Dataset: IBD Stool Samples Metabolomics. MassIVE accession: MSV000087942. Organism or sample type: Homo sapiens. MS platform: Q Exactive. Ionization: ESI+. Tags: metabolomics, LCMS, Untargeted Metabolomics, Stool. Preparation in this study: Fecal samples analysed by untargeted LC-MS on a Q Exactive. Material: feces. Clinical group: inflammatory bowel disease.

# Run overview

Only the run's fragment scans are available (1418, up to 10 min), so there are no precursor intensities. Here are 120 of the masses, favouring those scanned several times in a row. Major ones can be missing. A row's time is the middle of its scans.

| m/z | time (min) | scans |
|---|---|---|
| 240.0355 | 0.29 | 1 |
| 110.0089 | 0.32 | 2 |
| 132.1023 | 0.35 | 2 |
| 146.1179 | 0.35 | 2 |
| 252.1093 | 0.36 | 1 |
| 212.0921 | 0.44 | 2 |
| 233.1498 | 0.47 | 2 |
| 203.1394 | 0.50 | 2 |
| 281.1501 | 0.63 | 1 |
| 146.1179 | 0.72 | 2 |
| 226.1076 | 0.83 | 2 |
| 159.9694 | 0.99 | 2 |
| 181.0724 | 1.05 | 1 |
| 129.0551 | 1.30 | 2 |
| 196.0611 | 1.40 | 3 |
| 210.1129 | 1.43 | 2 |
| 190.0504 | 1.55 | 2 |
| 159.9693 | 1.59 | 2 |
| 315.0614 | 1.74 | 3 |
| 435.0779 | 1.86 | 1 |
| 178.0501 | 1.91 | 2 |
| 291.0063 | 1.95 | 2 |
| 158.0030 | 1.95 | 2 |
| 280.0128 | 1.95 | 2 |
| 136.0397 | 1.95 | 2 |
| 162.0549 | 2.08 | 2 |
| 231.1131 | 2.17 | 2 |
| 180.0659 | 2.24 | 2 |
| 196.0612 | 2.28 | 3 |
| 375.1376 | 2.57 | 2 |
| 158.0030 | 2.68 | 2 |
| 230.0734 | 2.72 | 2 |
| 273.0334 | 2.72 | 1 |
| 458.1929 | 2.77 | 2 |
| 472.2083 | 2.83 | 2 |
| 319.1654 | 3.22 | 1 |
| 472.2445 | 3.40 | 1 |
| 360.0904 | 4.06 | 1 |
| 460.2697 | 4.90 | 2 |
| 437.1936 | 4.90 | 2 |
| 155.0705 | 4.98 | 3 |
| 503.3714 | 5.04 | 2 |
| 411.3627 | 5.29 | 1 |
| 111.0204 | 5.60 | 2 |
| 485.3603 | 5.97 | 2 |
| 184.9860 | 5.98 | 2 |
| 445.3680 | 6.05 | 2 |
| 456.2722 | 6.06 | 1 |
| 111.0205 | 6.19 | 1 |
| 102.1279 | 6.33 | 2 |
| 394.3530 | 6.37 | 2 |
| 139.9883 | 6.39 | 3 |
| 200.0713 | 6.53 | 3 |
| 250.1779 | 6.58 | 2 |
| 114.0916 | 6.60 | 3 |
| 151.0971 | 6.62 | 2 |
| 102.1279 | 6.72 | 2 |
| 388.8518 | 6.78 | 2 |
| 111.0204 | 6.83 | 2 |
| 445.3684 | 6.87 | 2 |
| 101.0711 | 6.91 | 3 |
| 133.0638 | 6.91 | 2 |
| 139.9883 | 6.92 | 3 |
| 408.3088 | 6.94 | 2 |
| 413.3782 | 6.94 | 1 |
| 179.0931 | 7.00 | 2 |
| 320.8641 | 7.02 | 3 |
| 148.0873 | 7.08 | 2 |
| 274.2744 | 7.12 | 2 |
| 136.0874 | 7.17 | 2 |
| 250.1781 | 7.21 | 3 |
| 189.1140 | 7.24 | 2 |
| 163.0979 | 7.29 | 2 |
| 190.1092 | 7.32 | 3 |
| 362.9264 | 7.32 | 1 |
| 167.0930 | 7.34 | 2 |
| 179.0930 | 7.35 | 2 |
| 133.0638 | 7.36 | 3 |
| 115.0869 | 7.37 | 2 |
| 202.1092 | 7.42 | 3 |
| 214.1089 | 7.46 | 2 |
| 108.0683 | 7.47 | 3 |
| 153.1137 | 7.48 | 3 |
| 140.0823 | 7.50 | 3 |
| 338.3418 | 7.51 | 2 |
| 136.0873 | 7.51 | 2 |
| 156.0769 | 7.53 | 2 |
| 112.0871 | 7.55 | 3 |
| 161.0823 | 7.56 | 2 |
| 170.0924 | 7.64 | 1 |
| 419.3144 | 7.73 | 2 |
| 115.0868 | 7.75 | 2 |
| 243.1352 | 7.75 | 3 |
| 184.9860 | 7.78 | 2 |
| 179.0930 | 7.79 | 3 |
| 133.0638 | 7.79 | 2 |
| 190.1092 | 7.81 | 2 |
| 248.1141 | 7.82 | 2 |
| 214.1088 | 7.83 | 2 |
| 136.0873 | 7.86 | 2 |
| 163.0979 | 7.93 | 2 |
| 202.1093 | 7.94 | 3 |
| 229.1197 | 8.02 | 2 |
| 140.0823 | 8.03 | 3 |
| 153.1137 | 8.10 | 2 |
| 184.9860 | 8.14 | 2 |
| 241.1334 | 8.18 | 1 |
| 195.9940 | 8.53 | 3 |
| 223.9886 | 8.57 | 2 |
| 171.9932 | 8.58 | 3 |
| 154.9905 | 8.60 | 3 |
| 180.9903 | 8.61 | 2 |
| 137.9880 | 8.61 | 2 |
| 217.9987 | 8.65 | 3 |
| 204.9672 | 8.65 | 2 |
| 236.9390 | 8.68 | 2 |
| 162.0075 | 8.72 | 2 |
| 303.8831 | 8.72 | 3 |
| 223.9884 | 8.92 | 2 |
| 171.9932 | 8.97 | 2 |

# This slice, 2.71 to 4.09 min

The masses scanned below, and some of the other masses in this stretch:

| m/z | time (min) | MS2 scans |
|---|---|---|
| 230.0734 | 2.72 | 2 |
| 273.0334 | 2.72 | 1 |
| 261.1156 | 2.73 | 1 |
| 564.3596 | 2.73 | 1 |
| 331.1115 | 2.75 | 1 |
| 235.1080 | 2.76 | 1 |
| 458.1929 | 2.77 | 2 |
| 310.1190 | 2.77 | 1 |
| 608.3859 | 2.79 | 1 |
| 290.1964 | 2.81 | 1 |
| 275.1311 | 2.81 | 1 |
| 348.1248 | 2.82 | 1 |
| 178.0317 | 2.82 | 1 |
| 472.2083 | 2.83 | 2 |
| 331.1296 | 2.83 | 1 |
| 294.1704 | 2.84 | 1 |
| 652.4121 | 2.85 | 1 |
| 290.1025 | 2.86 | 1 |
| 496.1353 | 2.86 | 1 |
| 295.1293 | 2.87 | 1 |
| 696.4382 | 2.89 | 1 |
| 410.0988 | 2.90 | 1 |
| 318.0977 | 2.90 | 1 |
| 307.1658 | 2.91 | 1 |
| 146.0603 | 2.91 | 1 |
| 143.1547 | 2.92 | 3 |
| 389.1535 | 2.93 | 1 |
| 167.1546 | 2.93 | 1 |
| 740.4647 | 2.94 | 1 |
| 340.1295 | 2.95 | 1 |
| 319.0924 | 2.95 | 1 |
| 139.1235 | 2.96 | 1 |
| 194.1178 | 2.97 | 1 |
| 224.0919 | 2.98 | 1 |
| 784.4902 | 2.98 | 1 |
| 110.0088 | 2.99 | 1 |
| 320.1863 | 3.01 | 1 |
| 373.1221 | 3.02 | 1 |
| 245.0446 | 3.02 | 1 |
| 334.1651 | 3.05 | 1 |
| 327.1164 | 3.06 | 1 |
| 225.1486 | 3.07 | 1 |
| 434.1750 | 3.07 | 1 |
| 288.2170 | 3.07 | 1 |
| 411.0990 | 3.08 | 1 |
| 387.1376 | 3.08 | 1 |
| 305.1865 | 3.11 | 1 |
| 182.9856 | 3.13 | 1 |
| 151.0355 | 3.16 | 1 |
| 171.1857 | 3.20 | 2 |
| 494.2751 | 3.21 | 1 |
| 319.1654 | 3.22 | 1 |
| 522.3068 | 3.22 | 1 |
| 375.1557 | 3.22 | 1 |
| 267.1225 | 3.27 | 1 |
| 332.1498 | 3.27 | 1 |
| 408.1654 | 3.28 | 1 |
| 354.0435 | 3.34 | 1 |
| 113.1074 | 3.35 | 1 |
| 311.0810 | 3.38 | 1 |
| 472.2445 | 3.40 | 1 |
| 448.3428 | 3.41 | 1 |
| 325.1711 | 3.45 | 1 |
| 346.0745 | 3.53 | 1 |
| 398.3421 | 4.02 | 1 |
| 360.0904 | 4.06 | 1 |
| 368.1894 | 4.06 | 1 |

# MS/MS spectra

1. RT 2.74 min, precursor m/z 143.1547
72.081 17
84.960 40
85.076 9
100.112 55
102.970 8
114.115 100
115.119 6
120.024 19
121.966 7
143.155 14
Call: Ion C8H19N2+, likely [M+H]+ of C8H18N2; structure open.
Fragment ions:
  72.081: C4H10N+
  85.076: C4H9N2+
  100.112: C6H14N+
  143.155: precursor

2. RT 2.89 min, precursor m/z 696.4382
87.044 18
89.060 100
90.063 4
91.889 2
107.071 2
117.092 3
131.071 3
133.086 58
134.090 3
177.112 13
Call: [M+NH4]+ of C30H62O16, probably HO-PEG15-OH, OCCOCCOCCOCCOCCOCCOCCOCCOCCOCCOCCOCCOCCOCCOCCO. Class: Organooxygen compounds.
Possible structures for C30H62O16 [M+NH4]+ (probability):
  HO-PEG15-OH, OCCOCCOCCOCCOCCOCCOCCOCCOCCOCCOCCOCCOCCOCCOCCO, p=89%
  something else, p=11%
Fragment ions:
  87.044: C4H7O2+
  89.060: C4H9O2+ from *CCOCCO
  133.086: C6H13O3+ from *CCOCCOCCO
  177.112: C8H17O4+ from *CCOCCOCCOCCO

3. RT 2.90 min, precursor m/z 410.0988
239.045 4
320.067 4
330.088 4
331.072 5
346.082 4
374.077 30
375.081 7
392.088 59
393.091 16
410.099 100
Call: Ion C20H16N3O7+, likely [M+H]+ of C20H15N3O7; structure open.
Fragment ions:
  239.045: C13H7N2O3+
  320.067: C17H10N3O4+
  330.088: C19H12N3O3+
  331.072: C19H11N2O4+
  374.077: C20H12N3O5+
  392.088: C20H14N3O6+
  410.099: precursor

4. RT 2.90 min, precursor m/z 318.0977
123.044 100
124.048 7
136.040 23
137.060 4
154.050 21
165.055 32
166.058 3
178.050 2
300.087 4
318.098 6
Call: Ion C16H16NO6+, likely [M+H]+ of C16H15NO6; structure open. Class: Benzene and substituted derivatives.
Possible structures for C16H15NO6 [M+H]+ (probability):
  O=C(CCc1ccc(O)c(O)c1)Nc1ccc(O)cc1C(=O)O, p=29%
  something else, p=71%
Fragment ions:
  123.044: C7H7O2+
  136.040: C7H6NO2+
  137.060: C8H9O2+
  154.050: C7H8NO3+
  165.055: C9H9O3+
  300.087: C16H14NO5+
  318.098: precursor

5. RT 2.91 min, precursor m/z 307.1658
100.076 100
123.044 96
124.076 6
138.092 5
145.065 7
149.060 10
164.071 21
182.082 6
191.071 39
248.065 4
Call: Ion formula probably C16H23N2O4+.
Fragment ions:
  100.076: C5H10NO+
  123.044: C7H7O2+
  124.076: C7H10NO+
  138.092: C8H12NO+
  145.065: C10H9O+
  149.060: C9H9O2+
  164.071: C9H10NO2+
  182.082: C9H12NO3+
  191.071: C11H11O3+

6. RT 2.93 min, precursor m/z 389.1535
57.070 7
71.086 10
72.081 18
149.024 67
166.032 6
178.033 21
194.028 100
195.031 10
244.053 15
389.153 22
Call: Ion formula probably C20H25N2O4S+.
Fragment ions:
  57.070: C4H9+
  71.086: C5H11+
  72.081: C4H10N+
  149.024: C8H5O3+
  166.032: C8H8NOS+
  178.033: C9H8NOS+
  194.028: C9H8NO2S+
  244.053: C9H12N2O4S+•
  389.153: precursor

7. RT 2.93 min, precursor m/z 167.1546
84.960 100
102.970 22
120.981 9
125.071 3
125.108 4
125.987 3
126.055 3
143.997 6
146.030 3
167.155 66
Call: Ion formula probably C10H19N2+. The call may need more than this one scan. Much of the strong signal is not assigned to this ion.

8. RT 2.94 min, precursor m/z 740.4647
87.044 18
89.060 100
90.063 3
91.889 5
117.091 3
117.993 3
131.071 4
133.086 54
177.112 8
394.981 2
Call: [M+NH4]+ of C32H66O17, probably HO-PEG16-OH, OCCOCCOCCOCCOCCOCCOCCOCCOCCOCCOCCOCCOCCOCCOCCOCCO. Class: Organooxygen compounds.
Possible structures for C32H66O17 [M+NH4]+ (probability):
  HO-PEG16-OH, OCCOCCOCCOCCOCCOCCOCCOCCOCCOCCOCCOCCOCCOCCOCCOCCO, p=83%
  something else, p=17%
Fragment ions:
  87.044: C4H7O2+
  89.060: C4H9O2+ from *CCOCCO
  131.071: C6H11O3+
  133.086: C6H13O3+ from *CCOCCOCCO
  177.112: C8H17O4+ from *CCOCCOCCOCCO

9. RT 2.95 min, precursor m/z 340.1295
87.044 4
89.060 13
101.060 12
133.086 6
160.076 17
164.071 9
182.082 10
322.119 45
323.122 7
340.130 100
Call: Ion C18H18N3O4+, likely [M+H]+ of C18H17N3O4; structure open.
Fragment ions:
  87.044: C4H7O2+
  101.060: C5H9O2+
  160.076: C10H10NO+
  164.071: C9H10NO2+
  182.082: C9H12NO3+
  322.119: C18H16N3O3+
  340.130: precursor

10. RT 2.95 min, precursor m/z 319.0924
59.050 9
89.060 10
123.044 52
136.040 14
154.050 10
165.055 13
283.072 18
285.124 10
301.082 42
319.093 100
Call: Ion C15H15N2O6+, likely [M+H]+ of C15H14N2O6; structure open. This scan alone may not settle the call.
Fragment ions:
  59.050: C3H7O+
  89.060: C4H9O2+
  123.044: C7H7O2+
  136.040: C7H6NO2+
  154.050: C7H8NO3+
  165.055: C9H9O3+
  283.072: C15H11N2O4+
  301.082: C15H13N2O5+
  319.093: precursor

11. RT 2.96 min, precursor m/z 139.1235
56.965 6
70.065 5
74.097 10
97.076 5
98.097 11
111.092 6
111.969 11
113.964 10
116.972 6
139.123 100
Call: Ion formula probably C8H15N2+. This scan alone may not settle the call.

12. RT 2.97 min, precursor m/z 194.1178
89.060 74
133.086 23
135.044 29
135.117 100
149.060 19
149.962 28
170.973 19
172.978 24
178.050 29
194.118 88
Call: Ion C11H16NO2+, likely [M+H]+ of C11H15NO2; structure open. This scan alone may not settle the call.
Fragment ions:
  135.044: C8H7O2+
  135.117: C10H15+
  149.060: C9H9O2+
  194.118: precursor

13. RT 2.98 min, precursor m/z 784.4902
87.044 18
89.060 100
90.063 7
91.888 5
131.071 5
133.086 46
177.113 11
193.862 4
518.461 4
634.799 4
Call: [M+NH4]+ of C34H70O18, probably HO-PEG17-OH, OCCOCCOCCOCCOCCOCCOCCOCCOCCOCCOCCOCCOCCOCCOCCOCCOCCO. Class: Organooxygen compounds.
Possible structures for C34H70O18 [M+NH4]+ (probability):
  HO-PEG17-OH, OCCOCCOCCOCCOCCOCCOCCOCCOCCOCCOCCOCCOCCOCCOCCOCCOCCO, p=85%
  something else, p=15%
Fragment ions:
  87.044: C4H7O2+
  89.060: C4H9O2+ from *CCOCCO
  131.071: C6H11O3+
  133.086: C6H13O3+ from *CCOCCOCCO
  177.113: C8H17O4+ from *CCOCCOCCOCCO

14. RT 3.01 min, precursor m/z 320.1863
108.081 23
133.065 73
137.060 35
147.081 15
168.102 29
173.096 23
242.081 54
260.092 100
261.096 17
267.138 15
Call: Ion formula probably C18H26NO4+.
Fragment ions:
  108.081: C7H10N+
  133.065: C9H9O+
  137.060: C8H9O2+
  147.081: C10H11O+
  168.102: C9H14NO2+
  173.096: C12H13O+
  267.138: C18H19O2+

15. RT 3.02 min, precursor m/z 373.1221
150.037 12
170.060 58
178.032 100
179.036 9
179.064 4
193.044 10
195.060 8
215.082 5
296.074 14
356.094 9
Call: [M+H]+ of C19H20N2O4S; best candidate, uncertain: CC(=O)OC1C(=O)N(CCN)c2ccccc2SC1c1ccc(O)cc1. Class: Benzothiazepines.
Possible structures for C19H20N2O4S [M+H]+ (probability):
  CC(=O)OC1C(=O)N(CCN)c2ccccc2SC1c1ccc(O)cc1, p=63%
  something else, p=37%
Fragment ions:
  150.037: C8H8NS+
  170.060: C11H8NO+
  178.032: C9H8NOS+
  179.064: C9H11N2S+
  193.044: C9H9N2OS+
  195.060: C9H11N2OS+
  215.082: C12H11N2O2+
  296.074: C17H14NO2S+

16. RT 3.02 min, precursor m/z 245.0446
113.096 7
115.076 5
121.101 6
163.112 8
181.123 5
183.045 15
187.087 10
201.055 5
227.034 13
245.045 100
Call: Precursor loses H2O to 227.034, CO2 to 201.055.

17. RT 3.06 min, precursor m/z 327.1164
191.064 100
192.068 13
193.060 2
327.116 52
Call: Ion formula probably C18H19N2O2S+.
Fragment ions:
  191.064: C10H11N2S+
  327.116: precursor

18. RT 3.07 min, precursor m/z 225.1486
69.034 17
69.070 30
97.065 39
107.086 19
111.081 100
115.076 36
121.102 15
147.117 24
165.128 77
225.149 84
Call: The ion is C13H21O3+.
Fragment ions:
  69.034: C4H5O+
  69.070: C5H9+
  97.065: C6H9O+
  107.086: C8H11+
  111.081: C7H11O+
  115.076: C6H11O2+
  121.102: C9H13+
  147.117: C11H15+
  165.128: C11H17O+
  225.149: precursor

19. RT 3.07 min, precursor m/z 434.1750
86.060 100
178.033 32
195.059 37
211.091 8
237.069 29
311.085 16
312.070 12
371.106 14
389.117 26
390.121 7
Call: Candidate ion formulas, none certain: C21H28N3O5S+, score 0.61. The first would be C21H27N3O5S as [M+H]+. Under C21H28N3O5S+: assigned ions: 389.117 C19H21N2O5S+, 371.106 C19H19N2O4S+, 211.091 C10H15N2OS+, 195.059 C9H11N2OS+, 178.033 C9H8NOS+, 86.060 C4H8NO+. Precursor loses C2H7N to 389.117.

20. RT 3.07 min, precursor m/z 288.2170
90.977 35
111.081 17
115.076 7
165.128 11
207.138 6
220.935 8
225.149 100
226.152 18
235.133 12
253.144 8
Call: Ion C15H30NO4+, likely [M+NH4]+ of C15H26O4; structure open.
Fragment ions:
  111.081: C7H11O+
  115.076: C6H11O2+
  207.138: C13H19O2+
  225.149: C13H21O3+

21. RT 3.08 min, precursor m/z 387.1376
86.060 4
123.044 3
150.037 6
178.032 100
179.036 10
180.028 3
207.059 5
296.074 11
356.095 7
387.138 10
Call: [M+H]+ of C20H22N2O4S, probably CNCCN1C(=O)C(OC(C)=O)C(c2ccc(O)cc2)Sc2ccccc21. Class: Benzothiazepines.
Possible structures for C20H22N2O4S [M+H]+ (probability):
  CNCCN1C(=O)C(OC(C)=O)C(c2ccc(O)cc2)Sc2ccccc21, p=75%
  something else, p=25%
Fragment ions:
  150.037: C8H8NS+
  178.032: C9H8NOS+
  207.059: C10H11N2OS+
  296.074: C17H14NO2S+
  356.095: C19H18NO4S+
  387.138: precursor

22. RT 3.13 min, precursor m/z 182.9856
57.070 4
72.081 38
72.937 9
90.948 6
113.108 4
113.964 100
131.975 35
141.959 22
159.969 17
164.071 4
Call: Reads as iron adduct ion (FeC5H7N2O2+).

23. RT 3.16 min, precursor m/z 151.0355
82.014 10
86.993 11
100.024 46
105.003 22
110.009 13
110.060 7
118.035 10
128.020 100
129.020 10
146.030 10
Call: Reads as magnesium adduct ion (MgC5H7N2O2+).

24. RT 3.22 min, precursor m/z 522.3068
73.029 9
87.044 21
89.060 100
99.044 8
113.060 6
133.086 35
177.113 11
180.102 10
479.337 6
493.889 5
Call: Candidate ion formulas, none certain: C28H44NO8+, score 0.77. Under C28H44NO8+: assigned product ions: 180.102 C10H14NO2+, 113.060 C6H9O2+, 99.044 C5H7O2+, 87.044 C4H7O2+, 73.029 C3H5O2+.

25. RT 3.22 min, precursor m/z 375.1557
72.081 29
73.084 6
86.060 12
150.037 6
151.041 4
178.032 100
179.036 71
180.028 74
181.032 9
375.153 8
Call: Low-mass fragments fit 86.060 C4H8NO+, 72.081 C4H10N+.

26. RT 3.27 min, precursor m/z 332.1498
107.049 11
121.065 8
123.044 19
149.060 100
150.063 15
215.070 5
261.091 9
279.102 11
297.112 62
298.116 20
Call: Ion C18H22NO5+, likely [M+NH4]+ of C18H18O5; structure open. Class: Furanoid lignans.
Possible structures for C18H18O5 [M+NH4]+ (probability):
  4'-Hydroxyenterolactone, O=C1OCC(Cc2ccc(O)c(O)c2)C1Cc1cccc(O)c1, p=17%
  4-Hydroxyenterolactone, O=C1OCC(Cc2cccc(O)c2)C1Cc1ccc(O)c(O)c1, p=5%
  2'-Hydroxyenterolactone, O=C1OCC(Cc2cccc(O)c2O)C1Cc1cccc(O)c1, p=4%
  something else, p=74%
Fragment ions:
  107.049: C7H7O+
  121.065: C8H9O+
  123.044: C7H7O2+
  149.060: C9H9O2+
  215.070: C13H11O3+
  261.091: C18H13O2+
  279.102: C18H15O3+
  297.112: C18H17O4+

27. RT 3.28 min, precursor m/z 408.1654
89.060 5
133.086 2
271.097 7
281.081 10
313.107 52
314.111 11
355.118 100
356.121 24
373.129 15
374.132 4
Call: [M+NH4]+ of C20H22O8; best candidate, uncertain: COc1cc(CCC(=O)O)cc(-c2cc(CCC(=O)O)cc(OC)c2O)c1O. Class: Phenylpropanoic acids.
Possible structures for C20H22O8 [M+NH4]+ (probability):
  COc1cc(CCC(=O)O)cc(-c2cc(CCC(=O)O)cc(OC)c2O)c1O, p=64%
  something else, p=36%
Fragment ions:
  89.060: C4H9O2+
  271.097: C16H15O4+
  281.081: C17H13O4+
  313.107: C18H17O5+
  355.118: C20H19O6+
  373.129: C20H21O7+

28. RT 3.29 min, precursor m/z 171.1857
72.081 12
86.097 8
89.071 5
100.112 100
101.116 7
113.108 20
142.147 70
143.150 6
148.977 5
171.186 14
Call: Ion C10H23N2+, likely [M+H]+ of C10H22N2; structure open.
Possible structures for C10H22N2 [M+H]+ (probability):
  N,N,N',N'-tetraethylethene-1,2-diamine, CCN(C=CN(CC)CC)CC, p=17%
  something else, p=83%
Fragment ions:
  72.081: C4H10N+
  86.097: C5H12N+
  100.112: C6H14N+
  113.108: C6H13N2+
  171.186: precursor

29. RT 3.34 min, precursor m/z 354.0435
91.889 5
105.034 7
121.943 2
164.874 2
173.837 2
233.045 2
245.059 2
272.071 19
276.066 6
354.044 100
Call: Ion C18H12NO5S+, likely [M+H]+ of C18H11NO5S; structure open.
Fragment ions:
  105.034: C7H5O+
  233.045: C12H9O5+
  272.071: C18H10NO2+
  276.066: C17H10NO3+
  354.044: precursor

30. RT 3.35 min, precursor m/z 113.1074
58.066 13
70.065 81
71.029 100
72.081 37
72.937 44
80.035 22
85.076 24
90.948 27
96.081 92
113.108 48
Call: The ion is C6H13N2+.
Fragment ions:
  58.066: C3H8N+
  70.065: C4H8N+
  72.081: C4H10N+
  85.076: C4H9N2+
  96.081: C6H10N+
  113.108: precursor

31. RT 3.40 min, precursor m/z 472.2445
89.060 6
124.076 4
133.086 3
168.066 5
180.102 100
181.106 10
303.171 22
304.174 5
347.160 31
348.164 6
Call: Ion C25H34N3O6+, likely [M+H]+ of C25H33N3O6; structure open. This scan alone may not settle the call.
Fragment ions:
  124.076: C7H10NO+
  168.066: C8H10NO3+
  180.102: C10H14NO2+
  303.171: C17H23N2O3+
  347.160: C18H23N2O5+

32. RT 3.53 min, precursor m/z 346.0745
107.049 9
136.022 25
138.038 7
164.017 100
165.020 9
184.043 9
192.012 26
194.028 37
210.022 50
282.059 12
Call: [M+H]+ of C17H15NO5S; best candidate, uncertain: O=C(O)CN1C(=O)C(O)C(c2ccc(O)cc2)Sc2ccccc21. Class: Benzothiazepines.
Possible structures for C17H15NO5S [M+H]+ (probability):
  O=C(O)CN1C(=O)C(O)C(c2ccc(O)cc2)Sc2ccccc21, p=67%
  something else, p=33%
Fragment ions:
  107.049: C7H7O+
  136.022: C7H6NS+
  138.038: C7H8NS+
  164.017: C8H6NOS+
  184.043: C8H10NO2S+
  192.012: C9H6NO2S+
  194.028: C9H8NO2S+
  210.022: C9H8NO3S+
  282.059: C16H12NO2S+

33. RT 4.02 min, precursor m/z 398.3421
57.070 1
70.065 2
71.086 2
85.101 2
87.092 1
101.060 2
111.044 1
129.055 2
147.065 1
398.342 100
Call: Ion formula probably C27H44NO+.

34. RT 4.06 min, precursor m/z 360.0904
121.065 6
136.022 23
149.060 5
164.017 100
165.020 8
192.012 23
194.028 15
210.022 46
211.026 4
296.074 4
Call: [M+H]+ of C18H17NO5S; best candidate, uncertain: COc1ccc(C2Sc3ccccc3N(CC(=O)O)C(=O)C2O)cc1. Class: Benzothiazepines.
Possible structures for C18H17NO5S [M+H]+ (probability):
  COc1ccc(C2Sc3ccccc3N(CC(=O)O)C(=O)C2O)cc1, p=68%
  something else, p=32%
Fragment ions:
  121.065: C8H9O+
  136.022: C7H6NS+
  149.060: C9H9O2+
  164.017: C8H6NOS+
  192.012: C9H6NO2S+
  194.028: C9H8NO2S+
  210.022: C9H8NO3S+

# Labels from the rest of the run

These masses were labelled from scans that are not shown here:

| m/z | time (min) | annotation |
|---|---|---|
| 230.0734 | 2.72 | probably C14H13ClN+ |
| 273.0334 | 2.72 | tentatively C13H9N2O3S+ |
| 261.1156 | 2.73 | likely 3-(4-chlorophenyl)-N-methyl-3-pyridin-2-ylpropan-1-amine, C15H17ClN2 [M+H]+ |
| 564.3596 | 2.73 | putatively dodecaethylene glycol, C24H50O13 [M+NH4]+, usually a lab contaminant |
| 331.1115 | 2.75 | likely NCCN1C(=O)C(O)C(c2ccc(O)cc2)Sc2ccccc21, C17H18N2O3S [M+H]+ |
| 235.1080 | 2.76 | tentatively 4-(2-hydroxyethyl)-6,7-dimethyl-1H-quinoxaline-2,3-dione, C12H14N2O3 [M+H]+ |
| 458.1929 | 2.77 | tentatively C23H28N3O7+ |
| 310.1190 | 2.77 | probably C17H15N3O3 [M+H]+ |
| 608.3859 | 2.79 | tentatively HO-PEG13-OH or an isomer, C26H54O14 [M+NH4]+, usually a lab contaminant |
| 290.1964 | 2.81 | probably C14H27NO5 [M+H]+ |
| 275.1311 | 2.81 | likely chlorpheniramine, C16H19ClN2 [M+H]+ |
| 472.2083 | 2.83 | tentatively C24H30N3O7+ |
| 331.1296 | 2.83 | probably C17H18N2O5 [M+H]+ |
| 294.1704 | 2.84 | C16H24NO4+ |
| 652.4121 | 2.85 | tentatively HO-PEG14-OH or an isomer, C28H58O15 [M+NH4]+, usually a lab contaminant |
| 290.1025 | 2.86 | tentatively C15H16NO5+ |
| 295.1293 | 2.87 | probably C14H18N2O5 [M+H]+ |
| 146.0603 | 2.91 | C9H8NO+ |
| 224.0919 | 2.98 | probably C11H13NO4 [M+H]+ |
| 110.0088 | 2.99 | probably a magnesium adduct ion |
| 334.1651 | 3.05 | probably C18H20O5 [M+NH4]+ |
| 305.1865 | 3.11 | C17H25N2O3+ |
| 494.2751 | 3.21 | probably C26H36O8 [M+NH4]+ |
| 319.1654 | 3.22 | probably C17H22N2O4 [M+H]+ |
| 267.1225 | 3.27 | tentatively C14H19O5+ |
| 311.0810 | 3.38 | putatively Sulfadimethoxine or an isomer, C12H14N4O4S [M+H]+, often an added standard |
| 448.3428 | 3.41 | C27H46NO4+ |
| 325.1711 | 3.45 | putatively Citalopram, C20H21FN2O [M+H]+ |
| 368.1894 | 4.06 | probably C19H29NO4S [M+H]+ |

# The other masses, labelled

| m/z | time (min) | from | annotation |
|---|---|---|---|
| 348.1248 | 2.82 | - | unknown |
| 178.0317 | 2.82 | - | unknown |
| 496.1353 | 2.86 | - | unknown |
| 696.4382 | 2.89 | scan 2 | likely HO-PEG15-OH, C30H62O16 [M+NH4]+, usually a lab contaminant |
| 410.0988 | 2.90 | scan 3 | probably C20H15N3O7 [M+H]+ |
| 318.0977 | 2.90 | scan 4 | probably C16H15NO6 [M+H]+ |
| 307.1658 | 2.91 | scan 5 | tentatively C16H23N2O4+ |
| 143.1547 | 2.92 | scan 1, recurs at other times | probably C8H18N2 [M+H]+ (perhaps background, or a peak's tail) |
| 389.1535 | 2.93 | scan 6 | tentatively C20H25N2O4S+ |
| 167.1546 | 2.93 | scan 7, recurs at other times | tentatively C10H19N2+ (the spectrum may be mixed) (perhaps background, or a peak's tail) |
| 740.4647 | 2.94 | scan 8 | likely HO-PEG16-OH, C32H66O17 [M+NH4]+, usually a lab contaminant |
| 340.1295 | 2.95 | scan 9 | probably C18H17N3O4 [M+H]+ |
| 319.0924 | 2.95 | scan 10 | probably C15H14N2O6 [M+H]+ |
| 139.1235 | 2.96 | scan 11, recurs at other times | tentatively C8H15N2+ (perhaps background, or a peak's tail) |
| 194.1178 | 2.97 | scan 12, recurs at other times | probably C11H15NO2 [M+H]+ (perhaps background, or a peak's tail) |
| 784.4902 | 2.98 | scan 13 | likely HO-PEG17-OH, C34H70O18 [M+NH4]+, usually a lab contaminant |
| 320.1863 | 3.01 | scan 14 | tentatively C18H26NO4+ |
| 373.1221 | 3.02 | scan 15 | tentatively CC(=O)OC1C(=O)N(CCN)c2ccccc2SC1c1ccc(O)cc1, C19H20N2O4S [M+H]+ |
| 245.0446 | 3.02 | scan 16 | unknown |
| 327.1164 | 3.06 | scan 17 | tentatively C18H19N2O2S+ |
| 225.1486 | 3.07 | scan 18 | C13H21O3+ |
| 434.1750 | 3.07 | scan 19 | unknown |
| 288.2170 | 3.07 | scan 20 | probably C15H26O4 [M+NH4]+ |
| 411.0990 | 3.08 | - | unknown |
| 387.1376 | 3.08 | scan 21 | likely CNCCN1C(=O)C(OC(C)=O)C(c2ccc(O)cc2)Sc2ccccc21, C20H22N2O4S [M+H]+ |
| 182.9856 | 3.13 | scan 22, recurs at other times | probably an iron adduct ion (perhaps background, or a peak's tail) |
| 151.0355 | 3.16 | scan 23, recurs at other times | probably a magnesium adduct ion (perhaps background, or a peak's tail) |
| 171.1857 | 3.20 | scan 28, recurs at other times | probably C10H22N2 [M+H]+ (perhaps background, or a peak's tail) |
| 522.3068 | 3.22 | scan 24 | unknown |
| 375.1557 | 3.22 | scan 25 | unknown |
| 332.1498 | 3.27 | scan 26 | probably C18H18O5 [M+NH4]+ |
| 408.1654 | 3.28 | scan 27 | tentatively COc1cc(CCC(=O)O)cc(-c2cc(CCC(=O)O)cc(OC)c2O)c1O, C20H22O8 [M+NH4]+ |
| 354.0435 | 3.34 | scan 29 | probably C18H11NO5S [M+H]+ |
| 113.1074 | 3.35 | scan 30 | C6H13N2+ |
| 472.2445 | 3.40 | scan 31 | probably C25H33N3O6 [M+H]+ |
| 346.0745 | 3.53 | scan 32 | tentatively O=C(O)CN1C(=O)C(O)C(c2ccc(O)cc2)Sc2ccccc21, C17H15NO5S [M+H]+ |
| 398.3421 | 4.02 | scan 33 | tentatively C27H44NO+ |
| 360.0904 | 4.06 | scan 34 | tentatively COc1ccc(C2Sc3ccccc3N(CC(=O)O)C(=O)C2O)cc1, C18H17NO5S [M+H]+ |